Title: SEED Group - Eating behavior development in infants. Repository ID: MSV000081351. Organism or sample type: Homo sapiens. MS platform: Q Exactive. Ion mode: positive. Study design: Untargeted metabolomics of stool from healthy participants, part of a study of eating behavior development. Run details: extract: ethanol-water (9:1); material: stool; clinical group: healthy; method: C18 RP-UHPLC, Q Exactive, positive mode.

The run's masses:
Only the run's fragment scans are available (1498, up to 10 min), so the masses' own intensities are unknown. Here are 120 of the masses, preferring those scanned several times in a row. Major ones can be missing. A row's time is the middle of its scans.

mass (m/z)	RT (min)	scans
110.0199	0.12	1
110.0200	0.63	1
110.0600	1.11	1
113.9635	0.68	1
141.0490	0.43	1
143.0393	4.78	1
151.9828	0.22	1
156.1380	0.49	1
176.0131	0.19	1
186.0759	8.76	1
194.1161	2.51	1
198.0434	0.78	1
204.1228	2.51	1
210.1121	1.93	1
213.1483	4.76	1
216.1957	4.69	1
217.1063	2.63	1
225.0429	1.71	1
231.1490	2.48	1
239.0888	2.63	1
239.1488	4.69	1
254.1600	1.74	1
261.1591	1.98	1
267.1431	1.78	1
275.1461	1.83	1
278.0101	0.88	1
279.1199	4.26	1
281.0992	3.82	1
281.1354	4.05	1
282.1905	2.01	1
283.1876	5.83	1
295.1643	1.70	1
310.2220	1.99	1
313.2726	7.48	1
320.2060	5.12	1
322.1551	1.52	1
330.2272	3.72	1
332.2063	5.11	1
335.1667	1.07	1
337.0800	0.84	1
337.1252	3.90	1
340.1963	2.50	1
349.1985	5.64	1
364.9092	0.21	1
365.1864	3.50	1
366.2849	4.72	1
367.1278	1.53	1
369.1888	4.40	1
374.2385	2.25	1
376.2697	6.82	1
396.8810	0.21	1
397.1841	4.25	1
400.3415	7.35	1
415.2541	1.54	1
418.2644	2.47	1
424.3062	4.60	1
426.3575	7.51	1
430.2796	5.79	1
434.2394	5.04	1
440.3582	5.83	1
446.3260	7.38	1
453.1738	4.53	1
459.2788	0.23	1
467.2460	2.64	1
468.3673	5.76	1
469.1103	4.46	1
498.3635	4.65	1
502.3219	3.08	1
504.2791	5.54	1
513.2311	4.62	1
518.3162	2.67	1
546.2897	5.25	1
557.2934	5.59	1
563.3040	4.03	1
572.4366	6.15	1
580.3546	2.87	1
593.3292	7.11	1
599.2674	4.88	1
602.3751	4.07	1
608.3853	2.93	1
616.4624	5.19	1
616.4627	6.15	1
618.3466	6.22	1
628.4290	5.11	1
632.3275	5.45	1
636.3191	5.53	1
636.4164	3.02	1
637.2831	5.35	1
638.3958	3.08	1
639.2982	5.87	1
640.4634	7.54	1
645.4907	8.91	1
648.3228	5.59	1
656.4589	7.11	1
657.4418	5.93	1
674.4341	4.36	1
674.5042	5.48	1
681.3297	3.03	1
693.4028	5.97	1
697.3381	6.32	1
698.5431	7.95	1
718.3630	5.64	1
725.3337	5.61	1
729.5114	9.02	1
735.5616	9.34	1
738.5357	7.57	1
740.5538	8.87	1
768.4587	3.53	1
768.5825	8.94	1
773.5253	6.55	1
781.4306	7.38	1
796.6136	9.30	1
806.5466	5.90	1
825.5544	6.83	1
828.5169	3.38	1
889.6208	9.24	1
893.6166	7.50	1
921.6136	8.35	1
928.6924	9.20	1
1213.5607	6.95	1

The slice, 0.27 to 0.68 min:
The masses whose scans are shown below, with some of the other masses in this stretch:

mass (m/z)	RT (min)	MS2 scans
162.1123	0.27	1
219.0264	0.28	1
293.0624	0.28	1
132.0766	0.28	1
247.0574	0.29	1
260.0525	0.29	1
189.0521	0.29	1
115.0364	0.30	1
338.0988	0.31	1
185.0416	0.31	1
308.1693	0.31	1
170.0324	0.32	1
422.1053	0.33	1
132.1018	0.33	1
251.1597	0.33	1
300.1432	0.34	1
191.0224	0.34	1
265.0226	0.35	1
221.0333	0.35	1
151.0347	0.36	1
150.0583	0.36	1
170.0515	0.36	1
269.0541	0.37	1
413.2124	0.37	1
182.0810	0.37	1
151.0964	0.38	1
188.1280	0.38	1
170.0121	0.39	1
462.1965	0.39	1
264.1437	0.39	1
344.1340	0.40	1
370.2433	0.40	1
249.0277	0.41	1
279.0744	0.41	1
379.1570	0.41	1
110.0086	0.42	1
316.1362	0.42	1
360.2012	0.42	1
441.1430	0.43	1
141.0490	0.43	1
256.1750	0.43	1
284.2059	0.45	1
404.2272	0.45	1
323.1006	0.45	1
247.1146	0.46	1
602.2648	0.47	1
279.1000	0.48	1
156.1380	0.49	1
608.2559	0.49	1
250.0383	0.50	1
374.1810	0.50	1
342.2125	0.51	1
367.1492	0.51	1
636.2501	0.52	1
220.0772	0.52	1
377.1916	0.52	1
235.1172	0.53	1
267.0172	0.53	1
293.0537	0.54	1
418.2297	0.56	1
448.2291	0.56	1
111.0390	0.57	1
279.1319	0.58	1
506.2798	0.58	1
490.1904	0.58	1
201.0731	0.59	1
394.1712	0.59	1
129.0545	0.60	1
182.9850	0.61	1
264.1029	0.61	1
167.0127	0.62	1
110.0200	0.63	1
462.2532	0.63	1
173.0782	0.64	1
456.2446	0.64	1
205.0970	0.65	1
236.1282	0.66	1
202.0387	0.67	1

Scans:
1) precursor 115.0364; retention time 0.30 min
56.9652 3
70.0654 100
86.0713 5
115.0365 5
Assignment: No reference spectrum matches. No confident formula.

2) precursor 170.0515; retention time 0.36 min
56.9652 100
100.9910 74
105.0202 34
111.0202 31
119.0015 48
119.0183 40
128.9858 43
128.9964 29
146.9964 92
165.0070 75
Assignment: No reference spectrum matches. No confident formula.

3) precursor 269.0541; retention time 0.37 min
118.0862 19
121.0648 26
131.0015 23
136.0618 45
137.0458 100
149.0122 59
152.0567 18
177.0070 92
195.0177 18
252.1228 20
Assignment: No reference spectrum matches. No confident formula. Small ions: 137.0458 C5H5N4O+, 136.0618 C5H6N5+, 121.0648 C8H9O+, 118.0862 C5H12NO2+. Commonly read as 136.0618 (protonated adenine), though other structures fit.

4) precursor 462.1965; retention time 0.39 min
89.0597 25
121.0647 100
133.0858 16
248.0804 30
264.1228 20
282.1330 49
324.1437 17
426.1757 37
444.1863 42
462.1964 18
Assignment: Ion formula probably C20H32NO11+. Confidence 0.61.
Annotated peaks: 462.1964 C20H32NO11+ precursor; 444.1863 C20H30NO10+ loss of H2O; 426.1757 C20H28NO9+ loss of 2 H2O; 324.1437 C16H22NO6+; 282.1330 C14H20NO5+; 264.1228 C14H18NO4+; 121.0647 C8H9O+; 89.0597 C4H9O2+

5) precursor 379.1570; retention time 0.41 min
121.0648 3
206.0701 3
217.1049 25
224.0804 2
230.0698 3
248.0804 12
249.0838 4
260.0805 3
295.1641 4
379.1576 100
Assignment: Likely formula C14H28O10 ([M+Na]+, ion C14H28NaO10+). This scan alone may not settle the call. Confidence 0.82.
Possible structures for C14H28O10 [M+Na]+ (probability): OCCOCCOCCOCCOC1OC(CO)C(O)C(O)C1O: 0.39; not listed: 0.61
Annotated peaks: 379.1576 C14H28NaO10+ precursor; 217.1049 C8H18NaO5+; 121.0648 C8H9O+

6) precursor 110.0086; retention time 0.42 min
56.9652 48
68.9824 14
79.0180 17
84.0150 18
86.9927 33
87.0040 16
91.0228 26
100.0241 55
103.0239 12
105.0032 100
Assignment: Likely magnesium adduct ion: MgC3H4NO2+. Confidence 0.82.

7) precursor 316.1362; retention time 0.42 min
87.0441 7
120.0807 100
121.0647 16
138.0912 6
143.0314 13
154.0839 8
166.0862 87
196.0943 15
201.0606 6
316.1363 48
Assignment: Likely formula C12H23NO7 ([M+Na]+, ion C12H23NNaO7+). This scan alone may not settle the call. Confidence 0.93.
Possible structures for C12H23NO7 [M+Na]+ (probability): CC(C)CC(NC(C=O)C(O)C(O)C(O)CO)C(=O)O: 0.12; CCC(C)C(NC(C=O)C(O)C(O)C(O)CO)C(=O)O (in silico): 0.09; CC(C)CC(NC1OC(CO)C(O)C(O)C1O)C(=O)O: 0.03; not listed: 0.76
Annotated peaks: 316.1363 C12H23NNaO7+ precursor; 196.0943 C8H15NNaO3+; 166.0862 C9H12NO2+; 154.0839 C6H13NNaO2+; 143.0314 C4H8NaO4+; 138.0912 C8H12NO+; 121.0647 C8H9O+; 120.0807 C8H10N+; 87.0441 C4H7O2+

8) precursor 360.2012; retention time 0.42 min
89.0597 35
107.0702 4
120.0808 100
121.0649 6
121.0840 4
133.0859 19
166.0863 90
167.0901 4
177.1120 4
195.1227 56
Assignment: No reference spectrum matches. Formula candidates: C17H30NO7+, score 0.76. If C17H30NO7+: assigned ions: 195.1227 C8H19O5+, 166.0863 C9H12NO2+, 121.0649 C8H9O+, 89.0597 C4H9O2+.

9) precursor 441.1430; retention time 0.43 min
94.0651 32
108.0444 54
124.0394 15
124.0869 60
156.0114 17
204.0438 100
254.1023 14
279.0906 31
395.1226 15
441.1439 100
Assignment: Likely Cc1cc(C)nc(NS(=O)(=O)c2ccc(NC3OC(CO)C(O)C(O)C3O)cc2)n1 (C18H24N4O7S, [M+H]+). Confidence 0.70. Class: Benzene and substituted derivatives.
Possible structures for C18H24N4O7S [M+H]+ (probability): Cc1cc(C)nc(NS(=O)(=O)c2ccc(NC3OC(CO)C(O)C(O)C3O)cc2)n1: 0.70; not listed: 0.30
Annotated peaks: 441.1439 C18H25N4O7S+ precursor; 279.0906 C12H15N4O2S+; 254.1023 C12H16NO5+; 156.0114 C6H6NO2S+; 124.0869 C6H10N3+; 124.0394 C6H6NO2+; 108.0444 C6H6NO+; 94.0651 C6H8N+

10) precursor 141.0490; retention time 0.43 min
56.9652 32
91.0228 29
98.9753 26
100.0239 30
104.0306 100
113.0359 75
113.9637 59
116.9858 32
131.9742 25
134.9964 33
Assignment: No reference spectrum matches. No confident formula.

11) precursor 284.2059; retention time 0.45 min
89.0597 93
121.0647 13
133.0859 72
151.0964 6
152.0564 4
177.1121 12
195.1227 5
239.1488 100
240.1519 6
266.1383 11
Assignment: [M+NH4]+ of C12H26O6; best candidate, uncertain: 3,6,9,12,15-Pentaoxaheptadecan-1-ol, CCOCCOCCOCCOCCOCCO. Confidence 0.54. Class: Organooxygen compounds.
Possible structures for C12H26O6 [M+NH4]+ (probability): 3,6,9,12,15-Pentaoxaheptadecan-1-ol, CCOCCOCCOCCOCCOCCO: 0.54; not listed: 0.46
Annotated peaks: 239.1488 C10H23O6+ loss of C2H7N; 195.1227 C8H19O5+ loss of C4H11NO; 151.0964 C6H15O4+; 121.0647 C8H9O+; 89.0597 C4H9O2+

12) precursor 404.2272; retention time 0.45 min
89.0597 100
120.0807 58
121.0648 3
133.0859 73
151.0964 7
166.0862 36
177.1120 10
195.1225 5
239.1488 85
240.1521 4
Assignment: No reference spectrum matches. Formula candidates: C19H34NO8+, score 0.77. Top candidate: [M+NH4]+ of C19H30O8. If C19H34NO8+: peaks explained: 239.1488 C10H23O6+, 195.1225 C8H19O5+, 177.1120 C8H17O4+, 166.0862 C9H12NO2+, 151.0964 C6H15O4+, 89.0597 C4H9O2+.

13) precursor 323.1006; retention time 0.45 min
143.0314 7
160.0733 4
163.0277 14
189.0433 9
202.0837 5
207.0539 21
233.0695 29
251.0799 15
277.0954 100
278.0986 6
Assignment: Reads as metal adduct ion. Confidence 0.51.

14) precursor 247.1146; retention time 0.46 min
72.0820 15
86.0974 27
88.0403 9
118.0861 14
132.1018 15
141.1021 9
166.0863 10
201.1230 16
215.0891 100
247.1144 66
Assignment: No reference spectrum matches. No confident formula. Neutral losses: CH4O to 215.0891. Small ions: 141.1021 C7H13N2O+, 118.0861 C5H12NO2+.

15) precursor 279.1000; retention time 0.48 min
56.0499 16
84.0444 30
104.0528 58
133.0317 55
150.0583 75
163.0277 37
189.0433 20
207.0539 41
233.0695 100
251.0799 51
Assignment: The ion is C10H19N2O5S+.

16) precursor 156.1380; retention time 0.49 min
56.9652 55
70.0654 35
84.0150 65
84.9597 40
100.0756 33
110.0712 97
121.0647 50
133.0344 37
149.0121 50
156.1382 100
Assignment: Ion formula probably C9H18NO+.

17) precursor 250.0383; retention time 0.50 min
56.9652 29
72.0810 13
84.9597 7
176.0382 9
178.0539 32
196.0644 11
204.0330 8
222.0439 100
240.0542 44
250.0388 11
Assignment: Likely calcium adduct ion: CaC10H12NO4+. Confidence 0.94.

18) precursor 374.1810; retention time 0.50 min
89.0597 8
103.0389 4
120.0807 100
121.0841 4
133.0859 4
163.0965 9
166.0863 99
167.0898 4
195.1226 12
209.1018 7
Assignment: Ion formula probably C17H28NO8+. Another ion of the same compound would help confirm this. Confidence 0.58.
Annotated peaks: 209.1018 C8H17O6+; 195.1226 C8H19O5+; 166.0863 C9H12NO2+; 163.0965 C7H15O4+; 120.0807 C8H10N+; 103.0389 C4H7O3+; 89.0597 C4H9O2+

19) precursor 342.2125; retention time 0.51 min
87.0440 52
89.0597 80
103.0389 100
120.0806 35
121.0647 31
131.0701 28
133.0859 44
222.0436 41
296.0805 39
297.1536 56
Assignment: Ion formula probably C14H32NO8+. This scan alone may not settle the call. Confidence 0.70.
Annotated peaks: 297.1536 C12H25O8+ loss of C2H7N; 131.0701 C6H11O3+; 121.0647 C8H9O+; 103.0389 C4H7O3+; 89.0597 C4H9O2+; 87.0440 C4H7O2+

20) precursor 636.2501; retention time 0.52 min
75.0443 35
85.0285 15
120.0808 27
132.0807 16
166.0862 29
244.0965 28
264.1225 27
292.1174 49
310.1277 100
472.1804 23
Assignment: Likely formula C27H41NO16 ([M+H]+, ion C27H42NO16+). Confidence 0.87. Class: Organooxygen compounds.
Annotated peaks: 472.1804 C21H30NO11+; 310.1277 C15H20NO6+; 292.1174 C15H18NO5+; 264.1225 C14H18NO4+; 244.0965 C14H14NO3+; 166.0862 C9H12NO2+; 132.0807 C9H10N+; 120.0808 C8H10N+; 85.0285 C4H5O2+; 75.0443 C3H7O2+

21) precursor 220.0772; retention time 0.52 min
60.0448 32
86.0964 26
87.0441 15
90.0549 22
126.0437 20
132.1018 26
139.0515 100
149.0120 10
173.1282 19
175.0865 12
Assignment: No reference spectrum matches. No confident formula. Small ions: 90.0549 C3H8NO2+, 60.0448 C2H6NO+.

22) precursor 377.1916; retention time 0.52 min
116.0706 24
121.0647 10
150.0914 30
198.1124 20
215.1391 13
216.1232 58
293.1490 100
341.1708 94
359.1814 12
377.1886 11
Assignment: Likely formula C16H28N2O8 ([M+H]+, ion C16H29N2O8+). Confidence 0.90. Class: Carboxylic acids and derivatives.
Possible structures for C16H28N2O8 [M+H]+ (probability): CC(C)C(NCC(=O)C(O)C(O)C(O)CO)C(=O)N1CCCC1C(=O)O (in silico): 0.09; CC(C)C(NCC1(O)OC(CO)C(O)C1O)C(=O)N1CCCC1C(=O)O (in silico): 0.05; not listed: 0.86
Annotated peaks: 377.1886 C16H29N2O8+ precursor; 359.1814 C16H27N2O7+ loss of H2O; 341.1708 C16H25N2O6+ loss of 2 H2O; 293.1490 C15H21N2O4+; 216.1232 C10H18NO4+; 215.1391 C10H19N2O3+; 198.1124 C10H16NO3+; 150.0914 C9H12NO+; 121.0647 C8H9O+; 116.0706 C5H10NO2+

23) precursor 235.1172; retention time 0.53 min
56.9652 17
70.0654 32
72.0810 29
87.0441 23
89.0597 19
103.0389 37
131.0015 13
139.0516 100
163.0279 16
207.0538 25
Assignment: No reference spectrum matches. No confident formula. Neutral losses: C6H10O4 to 89.0597. Small ions: 103.0389 C4H7O3+, 89.0597 C4H9O2+, 87.0441 C4H7O2+, 72.0810 C4H10N+, 70.0654 C4H8N+. Commonly read as 89.0597 (polyethylene glycol unit), 70.0654 (proline immonium), though other structures fit.

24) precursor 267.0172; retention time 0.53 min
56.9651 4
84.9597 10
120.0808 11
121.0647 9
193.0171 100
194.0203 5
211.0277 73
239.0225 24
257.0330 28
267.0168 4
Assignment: Reads as metal adduct ion. Confidence 0.89.

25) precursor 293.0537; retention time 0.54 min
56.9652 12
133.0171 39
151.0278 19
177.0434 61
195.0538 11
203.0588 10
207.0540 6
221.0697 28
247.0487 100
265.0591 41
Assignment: Likely calcium adduct ion: CaC9H17O8+. Confidence 0.74.

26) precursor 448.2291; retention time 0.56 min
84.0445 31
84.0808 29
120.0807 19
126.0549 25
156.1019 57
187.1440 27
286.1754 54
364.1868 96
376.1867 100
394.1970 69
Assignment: Likely formula C19H33N3O9 ([M+H]+, ion C19H34N3O9+). This scan alone may not settle the call. Confidence 0.81.
Possible structures for C19H33N3O9 [M+H]+ (probability): CC(NC(=O)C(NCC(=O)C(O)C(O)C(O)CO)C(C)C)C(=O)N1CCCC1C(=O)O (in silico): 0.15; not listed: 0.85
Annotated peaks: 394.1970 C19H28N3O6+ loss of 3 H2O; 376.1867 C19H26N3O5+; 364.1868 C18H26N3O5+; 286.1754 C13H24N3O4+; 187.1440 C9H19N2O2+; 156.1019 C8H14NO2+; 126.0549 C6H8NO2+; 120.0807 C8H10N+; 84.0808 C5H10N+; 84.0445 C4H6NO+

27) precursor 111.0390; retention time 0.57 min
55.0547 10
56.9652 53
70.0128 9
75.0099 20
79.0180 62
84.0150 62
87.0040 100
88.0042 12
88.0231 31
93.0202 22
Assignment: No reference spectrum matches. No confident formula.

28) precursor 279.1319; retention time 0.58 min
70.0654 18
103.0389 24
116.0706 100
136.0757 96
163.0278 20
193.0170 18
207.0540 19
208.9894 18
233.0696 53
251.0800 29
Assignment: [M+H]+ of C14H18N2O4; probably tyrosyl-proline, NC(Cc1ccc(O)cc1)C(=O)N1CCCC1C(=O)O or a near isomer. Confidence 0.81. Class: Carboxylic acids and derivatives.
Possible structures for C14H18N2O4 [M+H]+ (probability): tyrosyl-proline, NC(Cc1ccc(O)cc1)C(=O)N1CCCC1C(=O)O: 0.42; not listed: 0.58
Annotated peaks: 136.0757 C8H10NO+; 116.0706 C5H10NO2+; 103.0389 C4H7O3+; 70.0654 C4H8N+

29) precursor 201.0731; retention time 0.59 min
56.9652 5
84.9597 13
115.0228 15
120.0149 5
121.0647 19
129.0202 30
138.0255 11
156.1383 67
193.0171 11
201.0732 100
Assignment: Ion formula probably C7H14NaO5+. Another ion of the same compound would help confirm this. Much of the strong signal is not assigned to this ion.

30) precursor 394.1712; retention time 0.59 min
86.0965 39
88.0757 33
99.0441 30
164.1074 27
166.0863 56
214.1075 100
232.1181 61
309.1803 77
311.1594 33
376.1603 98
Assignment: Ion formula probably C16H28NO10+. Confidence 0.81.
Annotated peaks: 376.1603 C16H26NO9+ loss of H2O; 232.1181 C10H18NO5+; 214.1075 C10H16NO4+; 166.0863 C9H12NO2+; 164.1074 C10H14NO+; 99.0441 C5H7O2+; 88.0757 C4H10NO+; 86.0965 C5H12N+

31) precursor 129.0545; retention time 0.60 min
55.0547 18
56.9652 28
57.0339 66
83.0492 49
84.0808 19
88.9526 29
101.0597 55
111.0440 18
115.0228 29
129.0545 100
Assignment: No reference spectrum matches. No confident formula. Neutral losses: H2O to 111.0440, CO to 101.0597, CH2O2 to 83.0492, C2H2O3 to 55.0547. Small ions: 111.0440 C6H7O2+, 101.0597 C5H9O2+, 83.0492 C5H7O+, 57.0339 C3H5O+, 55.0547 C4H7+.

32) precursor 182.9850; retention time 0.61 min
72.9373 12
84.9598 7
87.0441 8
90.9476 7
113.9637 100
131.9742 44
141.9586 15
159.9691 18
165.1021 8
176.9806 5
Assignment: Reads as inorganic or metal-containing ion. Confidence 0.80.

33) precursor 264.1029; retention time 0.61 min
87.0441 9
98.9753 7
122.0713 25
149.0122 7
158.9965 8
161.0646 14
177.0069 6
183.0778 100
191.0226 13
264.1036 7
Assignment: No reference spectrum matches. No confident formula. Small ions: 122.0713 C6H8N3+, 87.0441 C4H7O2+.

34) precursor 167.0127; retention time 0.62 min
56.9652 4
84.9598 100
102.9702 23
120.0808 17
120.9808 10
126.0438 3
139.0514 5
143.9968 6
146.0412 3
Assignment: Likely calcium adduct ion: CaC5H7N2O2+. Confidence 0.86.

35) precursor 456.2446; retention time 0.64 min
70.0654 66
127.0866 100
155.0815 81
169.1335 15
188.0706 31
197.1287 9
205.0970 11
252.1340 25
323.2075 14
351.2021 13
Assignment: Likely formula C20H33N5O7 ([M+H]+, ion C20H34N5O7+). Confidence 0.96. Class: Polypeptides.
Possible structures for C20H33N5O7 [M+H]+ (probability): CC(C)C(NC(=O)C1CCCN1C(=O)C1CCCN1C(=O)CN)C(=O)NC(CO)C(=O)O (in silico): 0.22; not listed: 0.78
Annotated peaks: 351.2021 C17H27N4O4+; 252.1340 C12H18N3O3+; 205.0970 C11H13N2O2+; 197.1287 C10H17N2O2+; 188.0706 C11H10NO2+; 169.1335 C9H17N2O+; 155.0815 C7H11N2O2+; 127.0866 C6H11N2O+; 70.0654 C4H8N+

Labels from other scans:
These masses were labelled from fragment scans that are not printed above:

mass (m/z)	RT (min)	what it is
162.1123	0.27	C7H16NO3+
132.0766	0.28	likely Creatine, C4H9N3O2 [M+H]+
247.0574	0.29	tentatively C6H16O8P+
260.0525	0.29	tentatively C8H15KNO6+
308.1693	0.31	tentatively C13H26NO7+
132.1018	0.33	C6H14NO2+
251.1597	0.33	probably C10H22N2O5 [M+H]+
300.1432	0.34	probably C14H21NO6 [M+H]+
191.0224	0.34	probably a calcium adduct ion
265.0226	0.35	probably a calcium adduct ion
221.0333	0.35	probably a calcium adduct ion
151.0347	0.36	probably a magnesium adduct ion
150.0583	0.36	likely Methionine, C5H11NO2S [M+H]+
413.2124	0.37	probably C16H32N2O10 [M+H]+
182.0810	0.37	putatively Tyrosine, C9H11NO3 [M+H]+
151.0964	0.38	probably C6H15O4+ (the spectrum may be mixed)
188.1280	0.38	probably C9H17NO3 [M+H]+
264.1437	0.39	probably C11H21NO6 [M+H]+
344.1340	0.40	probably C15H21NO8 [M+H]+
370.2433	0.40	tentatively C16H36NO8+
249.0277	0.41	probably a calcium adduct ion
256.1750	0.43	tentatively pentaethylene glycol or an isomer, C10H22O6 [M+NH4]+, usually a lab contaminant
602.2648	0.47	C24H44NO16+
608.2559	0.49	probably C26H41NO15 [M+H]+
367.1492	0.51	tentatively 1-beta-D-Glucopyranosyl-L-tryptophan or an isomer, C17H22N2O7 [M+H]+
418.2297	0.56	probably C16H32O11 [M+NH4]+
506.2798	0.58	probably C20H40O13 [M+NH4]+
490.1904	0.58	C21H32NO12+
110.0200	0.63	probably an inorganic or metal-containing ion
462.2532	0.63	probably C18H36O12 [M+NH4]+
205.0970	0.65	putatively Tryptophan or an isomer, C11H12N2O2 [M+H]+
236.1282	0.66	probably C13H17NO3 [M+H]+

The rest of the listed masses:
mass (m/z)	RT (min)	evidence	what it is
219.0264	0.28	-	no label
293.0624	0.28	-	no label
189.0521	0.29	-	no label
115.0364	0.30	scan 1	no label
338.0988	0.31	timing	probably [M+K]+ of the molecule that gives 300.1432 (C14H21NO6)
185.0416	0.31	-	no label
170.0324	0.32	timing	probably [M+K]+ of the molecule that gives 132.0766 (likely Creatine)
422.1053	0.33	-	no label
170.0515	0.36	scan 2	no label
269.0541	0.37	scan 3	no label
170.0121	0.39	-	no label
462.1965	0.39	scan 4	tentatively C20H32NO11+
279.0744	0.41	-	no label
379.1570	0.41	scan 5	probably C14H28O10 [M+Na]+
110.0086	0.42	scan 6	probably a magnesium adduct ion
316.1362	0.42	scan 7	probably C12H23NO7 [M+Na]+
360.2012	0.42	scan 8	no label
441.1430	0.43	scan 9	likely Cc1cc(C)nc(NS(=O)(=O)c2ccc(NC3OC(CO)C(O)C(O)C3O)cc2)n1, C18H24N4O7S [M+H]+
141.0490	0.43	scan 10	no label
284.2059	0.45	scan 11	tentatively 3,6,9,12,15-Pentaoxaheptadecan-1-ol, C12H26O6 [M+NH4]+, usually a lab contaminant
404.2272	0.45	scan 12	no label
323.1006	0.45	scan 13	probably a metal adduct ion
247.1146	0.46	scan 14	no label
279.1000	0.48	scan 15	probably C10H19N2O5S+
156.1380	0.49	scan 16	tentatively C9H18NO+
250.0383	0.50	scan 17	probably a calcium adduct ion
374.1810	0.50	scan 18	tentatively C17H28NO8+
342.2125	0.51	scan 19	tentatively C14H32NO8+
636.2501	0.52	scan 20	probably C27H41NO16 [M+H]+
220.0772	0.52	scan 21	no label
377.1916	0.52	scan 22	probably C16H28N2O8 [M+H]+
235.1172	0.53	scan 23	no label
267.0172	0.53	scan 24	probably a metal adduct ion
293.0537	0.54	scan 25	probably a calcium adduct ion
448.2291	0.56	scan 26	probably C19H33N3O9 [M+H]+
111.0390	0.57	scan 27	no label
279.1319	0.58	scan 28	likely tyrosyl-proline or an isomer, C14H18N2O4 [M+H]+
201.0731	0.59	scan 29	tentatively C7H14NaO5+ (the spectrum may be mixed)
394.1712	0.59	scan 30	tentatively C16H28NO10+
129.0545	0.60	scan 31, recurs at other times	no label (perhaps background, or a peak's tail)
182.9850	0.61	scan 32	probably an inorganic or metal-containing ion
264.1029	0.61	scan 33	no label
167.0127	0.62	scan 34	probably a calcium adduct ion
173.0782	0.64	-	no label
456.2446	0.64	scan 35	probably C20H33N5O7 [M+H]+
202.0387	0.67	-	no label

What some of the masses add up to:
- At 0.28 min, 2 masses probably come from one molecule, likely Creatine (C4H9N3O2): 132.0766 [M+H]+ and 170.0324 [M+K]+.
- At 0.34 min, 2 masses probably come from one molecule, C14H21NO6: 300.1432 [M+H]+ and 338.0988 [M+K]+.